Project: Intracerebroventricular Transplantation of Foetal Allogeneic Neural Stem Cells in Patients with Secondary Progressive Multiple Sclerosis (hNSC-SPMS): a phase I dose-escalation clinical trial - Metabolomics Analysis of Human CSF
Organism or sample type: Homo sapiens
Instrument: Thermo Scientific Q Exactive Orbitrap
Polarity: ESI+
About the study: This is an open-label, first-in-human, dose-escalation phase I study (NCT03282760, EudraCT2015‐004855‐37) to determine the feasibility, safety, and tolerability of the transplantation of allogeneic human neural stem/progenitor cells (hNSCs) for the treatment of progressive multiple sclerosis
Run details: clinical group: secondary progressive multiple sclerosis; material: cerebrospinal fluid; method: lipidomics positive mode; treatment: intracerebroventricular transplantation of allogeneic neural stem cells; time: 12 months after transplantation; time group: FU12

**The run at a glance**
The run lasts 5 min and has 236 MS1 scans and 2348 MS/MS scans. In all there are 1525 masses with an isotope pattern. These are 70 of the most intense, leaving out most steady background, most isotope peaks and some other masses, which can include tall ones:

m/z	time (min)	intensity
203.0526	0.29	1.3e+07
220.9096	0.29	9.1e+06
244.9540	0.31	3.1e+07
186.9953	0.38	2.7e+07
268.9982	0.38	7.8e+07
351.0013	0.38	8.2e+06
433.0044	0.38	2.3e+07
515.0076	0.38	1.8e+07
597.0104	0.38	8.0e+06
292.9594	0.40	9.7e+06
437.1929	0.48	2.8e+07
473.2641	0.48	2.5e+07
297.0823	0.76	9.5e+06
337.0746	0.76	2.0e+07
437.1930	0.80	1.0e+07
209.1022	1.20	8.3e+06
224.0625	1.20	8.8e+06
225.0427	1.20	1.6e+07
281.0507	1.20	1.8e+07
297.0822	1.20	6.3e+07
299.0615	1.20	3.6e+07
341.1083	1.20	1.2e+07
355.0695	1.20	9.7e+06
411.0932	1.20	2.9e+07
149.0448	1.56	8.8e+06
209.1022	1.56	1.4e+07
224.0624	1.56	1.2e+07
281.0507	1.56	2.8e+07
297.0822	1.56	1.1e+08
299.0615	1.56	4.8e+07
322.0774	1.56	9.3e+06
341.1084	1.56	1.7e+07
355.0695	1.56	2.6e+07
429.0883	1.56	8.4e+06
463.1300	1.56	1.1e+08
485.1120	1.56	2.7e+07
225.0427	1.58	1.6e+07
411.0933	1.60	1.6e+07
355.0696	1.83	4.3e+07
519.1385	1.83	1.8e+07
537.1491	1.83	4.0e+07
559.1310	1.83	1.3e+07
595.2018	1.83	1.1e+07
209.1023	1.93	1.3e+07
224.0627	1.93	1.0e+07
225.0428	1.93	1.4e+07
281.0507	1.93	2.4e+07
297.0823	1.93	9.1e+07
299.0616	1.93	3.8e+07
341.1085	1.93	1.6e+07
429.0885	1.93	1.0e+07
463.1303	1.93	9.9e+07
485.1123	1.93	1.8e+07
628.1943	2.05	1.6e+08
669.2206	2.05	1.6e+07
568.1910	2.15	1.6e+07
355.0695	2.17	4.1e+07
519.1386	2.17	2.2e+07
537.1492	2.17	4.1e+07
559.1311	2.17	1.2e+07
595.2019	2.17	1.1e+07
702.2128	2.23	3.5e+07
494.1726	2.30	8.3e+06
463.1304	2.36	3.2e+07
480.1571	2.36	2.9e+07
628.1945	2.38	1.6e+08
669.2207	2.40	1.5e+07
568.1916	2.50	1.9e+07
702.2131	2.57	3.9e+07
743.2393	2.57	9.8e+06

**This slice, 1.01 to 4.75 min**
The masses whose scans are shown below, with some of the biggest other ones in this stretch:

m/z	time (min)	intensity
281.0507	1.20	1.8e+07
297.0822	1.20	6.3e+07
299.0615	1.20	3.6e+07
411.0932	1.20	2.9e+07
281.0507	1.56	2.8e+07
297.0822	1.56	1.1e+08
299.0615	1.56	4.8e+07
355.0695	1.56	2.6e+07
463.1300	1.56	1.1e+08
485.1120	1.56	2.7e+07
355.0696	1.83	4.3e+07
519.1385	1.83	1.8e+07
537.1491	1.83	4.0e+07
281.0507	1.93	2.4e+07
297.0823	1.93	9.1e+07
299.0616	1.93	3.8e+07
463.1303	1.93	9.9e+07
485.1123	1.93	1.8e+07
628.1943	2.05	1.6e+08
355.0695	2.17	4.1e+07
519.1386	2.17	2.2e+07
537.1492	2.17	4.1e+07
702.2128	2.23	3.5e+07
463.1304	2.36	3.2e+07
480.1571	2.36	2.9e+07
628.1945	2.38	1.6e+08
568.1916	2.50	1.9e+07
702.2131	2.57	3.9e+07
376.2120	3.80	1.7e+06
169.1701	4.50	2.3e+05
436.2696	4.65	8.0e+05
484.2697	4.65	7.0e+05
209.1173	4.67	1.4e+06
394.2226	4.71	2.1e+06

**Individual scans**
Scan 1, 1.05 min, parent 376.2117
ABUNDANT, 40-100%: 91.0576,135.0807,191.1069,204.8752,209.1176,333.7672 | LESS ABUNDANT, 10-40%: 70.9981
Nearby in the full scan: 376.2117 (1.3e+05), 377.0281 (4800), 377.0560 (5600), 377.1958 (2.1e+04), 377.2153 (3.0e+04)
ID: Assigned product ions: 209.1176 C12H17O3+, 191.1069 C12H15O2+, 135.0807 C9H11O+. Likely Bisphenol A (2,3-dihydroxypropyl) glycidyl ether, CC(C)(c1ccc(OCC(O)CO)cc1)c1ccc(OCC2CO2)cc1 (C21H26O5, [M+NH4]+). Confidence 0.82.
Chance of each structure for C21H26O5 [M+NH4]+: 0.82 Bisphenol A (2,3-dihydroxypropyl) glycidyl ether, CC(C)(c1ccc(OCC(O)CO)cc1)c1ccc(OCC2CO2)cc1; 0.10 COC(O)COc1ccc(C(C)(C)c2ccc(OCC3CO3)cc2)cc1; 0.08 other

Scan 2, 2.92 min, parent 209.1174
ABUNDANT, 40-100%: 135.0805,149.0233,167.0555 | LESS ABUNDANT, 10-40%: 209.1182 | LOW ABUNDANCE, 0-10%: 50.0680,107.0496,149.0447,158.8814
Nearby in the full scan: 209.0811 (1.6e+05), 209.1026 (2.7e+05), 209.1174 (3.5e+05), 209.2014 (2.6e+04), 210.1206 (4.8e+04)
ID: Assigned product ions: 135.0805 C9H11O+, 107.0496 C7H7O+. The ion is C12H17O3+. May be an in-source fragment. Much of the strong signal is not assigned to this ion. The spectrum may be mixed.

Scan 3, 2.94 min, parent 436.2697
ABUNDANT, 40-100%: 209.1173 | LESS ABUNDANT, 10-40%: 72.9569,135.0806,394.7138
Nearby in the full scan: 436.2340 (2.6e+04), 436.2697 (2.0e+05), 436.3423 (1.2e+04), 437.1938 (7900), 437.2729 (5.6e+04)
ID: Likely CC(C)OCC(O)COc1ccc(C(C)(C)c2ccc(OCC(O)CO)cc2)cc1 (C24H34O6, [M+NH4]+). Confidence 0.73. Class: Benzene and substituted derivatives. This scan alone may not settle the call.
Chance of each structure for C24H34O6 [M+NH4]+: 0.73 CC(C)OCC(O)COc1ccc(C(C)(C)c2ccc(OCC(O)CO)cc2)cc1; 0.27 other

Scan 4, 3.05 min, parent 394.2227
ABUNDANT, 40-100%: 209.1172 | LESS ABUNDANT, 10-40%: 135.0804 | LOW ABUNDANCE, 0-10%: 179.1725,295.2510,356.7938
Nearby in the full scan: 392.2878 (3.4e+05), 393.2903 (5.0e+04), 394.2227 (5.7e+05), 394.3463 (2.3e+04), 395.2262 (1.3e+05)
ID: Fragments: 209.1172 C12H17O3+, 135.0804 C9H11O+. Bisphenol A bis(2,3-dihydroxypropyl) ether, CC(C)(c1ccc(OCC(O)CO)cc1)c1ccc(OCC(O)CO)cc1; C21H28O6, [M+NH4]+. No standard was run. Confidence 0.90. Class: Benzene and substituted derivatives.
Chance of each structure for C21H28O6 [M+NH4]+: 0.90 Bisphenol A bis(2,3-dihydroxypropyl) ether, CC(C)(c1ccc(OCC(O)CO)cc1)c1ccc(OCC(O)CO)cc1; 0.10 other

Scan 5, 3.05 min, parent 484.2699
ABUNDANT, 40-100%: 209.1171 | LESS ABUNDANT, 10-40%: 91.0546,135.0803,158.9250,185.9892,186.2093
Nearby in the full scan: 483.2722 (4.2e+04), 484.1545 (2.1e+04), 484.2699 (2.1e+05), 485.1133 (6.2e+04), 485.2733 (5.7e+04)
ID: Fragment formulas: 209.1171 C12H17O3+, 135.0803 C9H11O+, 91.0546 C7H7+. C28H38NO6+; most likely C28H34O6 as [M+NH4]+. No structure assigned. Confidence 0.96. Class: Benzene and substituted derivatives.
Chance of each structure for C28H34O6 [M+NH4]+: 0.22 CC(C)(c1ccc(OCC(O)CO)cc1)c1ccc(OCC(O)COCc2ccccc2)cc1 (in silico); 0.78 other

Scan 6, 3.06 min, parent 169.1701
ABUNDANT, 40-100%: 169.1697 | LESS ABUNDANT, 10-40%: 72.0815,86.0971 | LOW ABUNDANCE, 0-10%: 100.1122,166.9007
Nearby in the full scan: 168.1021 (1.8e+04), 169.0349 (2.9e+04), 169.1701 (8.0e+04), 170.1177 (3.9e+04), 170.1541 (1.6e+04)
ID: Assigned ions: 100.1122 C6H14N+, 86.0971 C5H12N+, 72.0815 C4H10N+. The ion is C10H21N2+. Confidence 1.00.

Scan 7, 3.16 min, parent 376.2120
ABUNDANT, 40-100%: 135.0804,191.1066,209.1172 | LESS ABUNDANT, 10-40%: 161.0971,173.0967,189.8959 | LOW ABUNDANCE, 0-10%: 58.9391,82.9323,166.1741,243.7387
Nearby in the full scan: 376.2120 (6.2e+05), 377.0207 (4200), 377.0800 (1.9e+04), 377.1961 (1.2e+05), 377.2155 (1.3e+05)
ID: Peaks explained: 191.1066 C12H15O2+, 135.0804 C9H11O+. Putatively Bisphenol A (2,3-dihydroxypropyl) glycidyl ether (C21H26O5, [M+NH4]+): CC(C)(c1ccc(OCC(O)CO)cc1)c1ccc(OCC2CO2)cc1

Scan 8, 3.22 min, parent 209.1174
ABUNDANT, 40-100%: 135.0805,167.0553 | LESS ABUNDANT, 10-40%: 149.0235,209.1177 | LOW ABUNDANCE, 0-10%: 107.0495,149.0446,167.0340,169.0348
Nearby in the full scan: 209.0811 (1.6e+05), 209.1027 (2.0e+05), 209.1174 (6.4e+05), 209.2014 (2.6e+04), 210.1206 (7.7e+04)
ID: This mass peaks at the same time as that of scan 3, which has this ion among its fragments, so it may be a piece formed before the scan. Going by this scan only: The ion is C12H17O3+. May be an in-source fragment. Confidence 0.99.

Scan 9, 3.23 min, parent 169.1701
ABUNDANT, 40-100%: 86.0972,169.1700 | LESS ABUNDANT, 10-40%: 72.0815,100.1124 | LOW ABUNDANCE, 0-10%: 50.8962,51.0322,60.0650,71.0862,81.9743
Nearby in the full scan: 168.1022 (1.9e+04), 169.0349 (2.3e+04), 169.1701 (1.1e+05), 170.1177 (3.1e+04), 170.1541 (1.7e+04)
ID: Assigned ions: 100.1124 C6H14N+, 86.0972 C5H12N+. The ion is C10H21N2+. Confidence 0.99.

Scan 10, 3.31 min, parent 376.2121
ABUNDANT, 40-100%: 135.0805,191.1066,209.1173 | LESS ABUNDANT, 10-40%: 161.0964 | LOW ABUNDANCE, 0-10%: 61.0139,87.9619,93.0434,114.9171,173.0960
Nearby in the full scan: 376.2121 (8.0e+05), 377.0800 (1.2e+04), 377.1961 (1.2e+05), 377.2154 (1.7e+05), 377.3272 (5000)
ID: Fragments: 209.1173 C12H17O3+, 191.1066 C12H15O2+, 173.0960 C12H13O+, 161.0964 C11H13O+, 135.0805 C9H11O+. Bisphenol A (2,3-dihydroxypropyl) glycidyl ether, C21H26O5, [M+NH4]+, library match (level 2). SMILES CC(C)(c1ccc(OCC(O)CO)cc1)c1ccc(OCC2CO2)cc1

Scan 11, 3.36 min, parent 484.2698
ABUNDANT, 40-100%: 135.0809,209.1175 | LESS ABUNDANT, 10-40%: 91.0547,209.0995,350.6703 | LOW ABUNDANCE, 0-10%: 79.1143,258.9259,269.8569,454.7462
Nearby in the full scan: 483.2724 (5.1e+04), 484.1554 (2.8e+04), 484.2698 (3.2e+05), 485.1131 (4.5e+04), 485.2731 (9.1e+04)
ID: Fragments: 209.1175 C12H17O3+, 135.0809 C9H11O+. C28H38NO6+; most likely C28H34O6 as [M+NH4]+. No structure assigned. Confidence 0.96. Class: Benzene and substituted derivatives.
Chance of each structure for C28H34O6 [M+NH4]+: 0.22 CC(C)(c1ccc(OCC(O)CO)cc1)c1ccc(OCC(O)COCc2ccccc2)cc1 (in silico); 0.78 other

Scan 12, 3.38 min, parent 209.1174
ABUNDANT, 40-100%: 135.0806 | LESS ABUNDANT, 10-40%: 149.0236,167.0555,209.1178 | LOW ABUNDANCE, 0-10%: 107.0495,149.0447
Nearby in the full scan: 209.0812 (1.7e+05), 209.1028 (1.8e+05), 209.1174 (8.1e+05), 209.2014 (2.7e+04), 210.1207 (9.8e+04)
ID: This mass peaks at the same time as that of scan 3, whose fragments include this mass, so it may be a piece broken off in the ion source. Going by this scan only: Peaks explained: 135.0806 C9H11O+, 107.0495 C7H7O+. The ion is C12H17O3+. May be an in-source fragment. Confidence 0.99.

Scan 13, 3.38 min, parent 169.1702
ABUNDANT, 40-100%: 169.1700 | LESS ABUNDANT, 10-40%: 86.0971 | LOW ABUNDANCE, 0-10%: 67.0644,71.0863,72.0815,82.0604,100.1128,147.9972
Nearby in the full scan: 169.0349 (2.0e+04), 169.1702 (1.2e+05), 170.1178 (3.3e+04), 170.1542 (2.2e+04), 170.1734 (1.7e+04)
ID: Fragments: 100.1128 C6H14N+, 86.0971 C5H12N+, 72.0815 C4H10N+. The ion is C10H21N2+. Confidence 0.99.

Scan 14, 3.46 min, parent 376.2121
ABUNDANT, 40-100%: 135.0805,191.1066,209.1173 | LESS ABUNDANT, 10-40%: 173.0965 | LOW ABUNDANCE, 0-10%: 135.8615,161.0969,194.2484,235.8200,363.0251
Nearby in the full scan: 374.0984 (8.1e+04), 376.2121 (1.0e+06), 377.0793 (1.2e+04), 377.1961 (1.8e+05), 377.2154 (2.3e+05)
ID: Fragments: 209.1173 C12H17O3+, 191.1066 C12H15O2+, 173.0965 C12H13O+, 161.0969 C11H13O+, 135.0805 C9H11O+. Neutral formula C21H26O5 ([M+NH4]+); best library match Bisphenol A (2,3-dihydroxypropyl) glycidyl ether, SMILES CC(C)(c1ccc(OCC(O)CO)cc1)c1ccc(OCC2CO2)cc1.

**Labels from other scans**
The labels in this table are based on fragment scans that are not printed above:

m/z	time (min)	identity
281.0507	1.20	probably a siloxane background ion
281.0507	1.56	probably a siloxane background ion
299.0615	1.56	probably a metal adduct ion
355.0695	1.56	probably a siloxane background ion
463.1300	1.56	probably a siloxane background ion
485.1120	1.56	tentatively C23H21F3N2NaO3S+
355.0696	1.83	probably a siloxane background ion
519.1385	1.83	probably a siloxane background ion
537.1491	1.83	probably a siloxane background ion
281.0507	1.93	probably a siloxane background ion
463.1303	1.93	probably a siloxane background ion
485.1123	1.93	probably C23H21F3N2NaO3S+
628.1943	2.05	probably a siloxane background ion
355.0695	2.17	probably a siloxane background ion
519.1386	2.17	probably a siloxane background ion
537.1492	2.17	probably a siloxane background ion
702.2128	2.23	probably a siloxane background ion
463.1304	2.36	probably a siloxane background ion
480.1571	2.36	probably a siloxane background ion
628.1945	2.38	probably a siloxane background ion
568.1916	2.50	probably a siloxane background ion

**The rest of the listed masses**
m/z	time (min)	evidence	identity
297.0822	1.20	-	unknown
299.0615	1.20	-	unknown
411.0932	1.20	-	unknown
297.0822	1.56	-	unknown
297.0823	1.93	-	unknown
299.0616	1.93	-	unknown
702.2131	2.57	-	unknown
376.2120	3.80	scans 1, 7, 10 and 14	likely Bisphenol A (2,3-dihydroxypropyl) glycidyl ether, C21H26O5 [M+NH4]+, usually a lab contaminant
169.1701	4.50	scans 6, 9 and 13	C10H21N2+
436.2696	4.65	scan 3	likely CC(C)OCC(O)COc1ccc(C(C)(C)c2ccc(OCC(O)CO)cc2)cc1, C24H34O6 [M+NH4]+, usually a lab contaminant
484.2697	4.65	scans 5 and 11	probably C28H34O6 [M+NH4]+
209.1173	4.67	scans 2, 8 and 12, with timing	C12H17O3+, probably an in-source fragment of the molecule that gives 394.2226 (Bisphenol A bis(2,3-dihydroxypropyl) ether), usually a lab contaminant
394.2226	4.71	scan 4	Bisphenol A bis(2,3-dihydroxypropyl) ether, C21H28O6 [M+NH4]+, usually a lab contaminant

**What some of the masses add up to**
- At 4.71 min, 2 masses probably come from one molecule, Bisphenol A bis(2,3-dihydroxypropyl) ether (C21H28O6), usually a lab contaminant: 394.2226 [M+NH4]+ and 209.1173 fragment.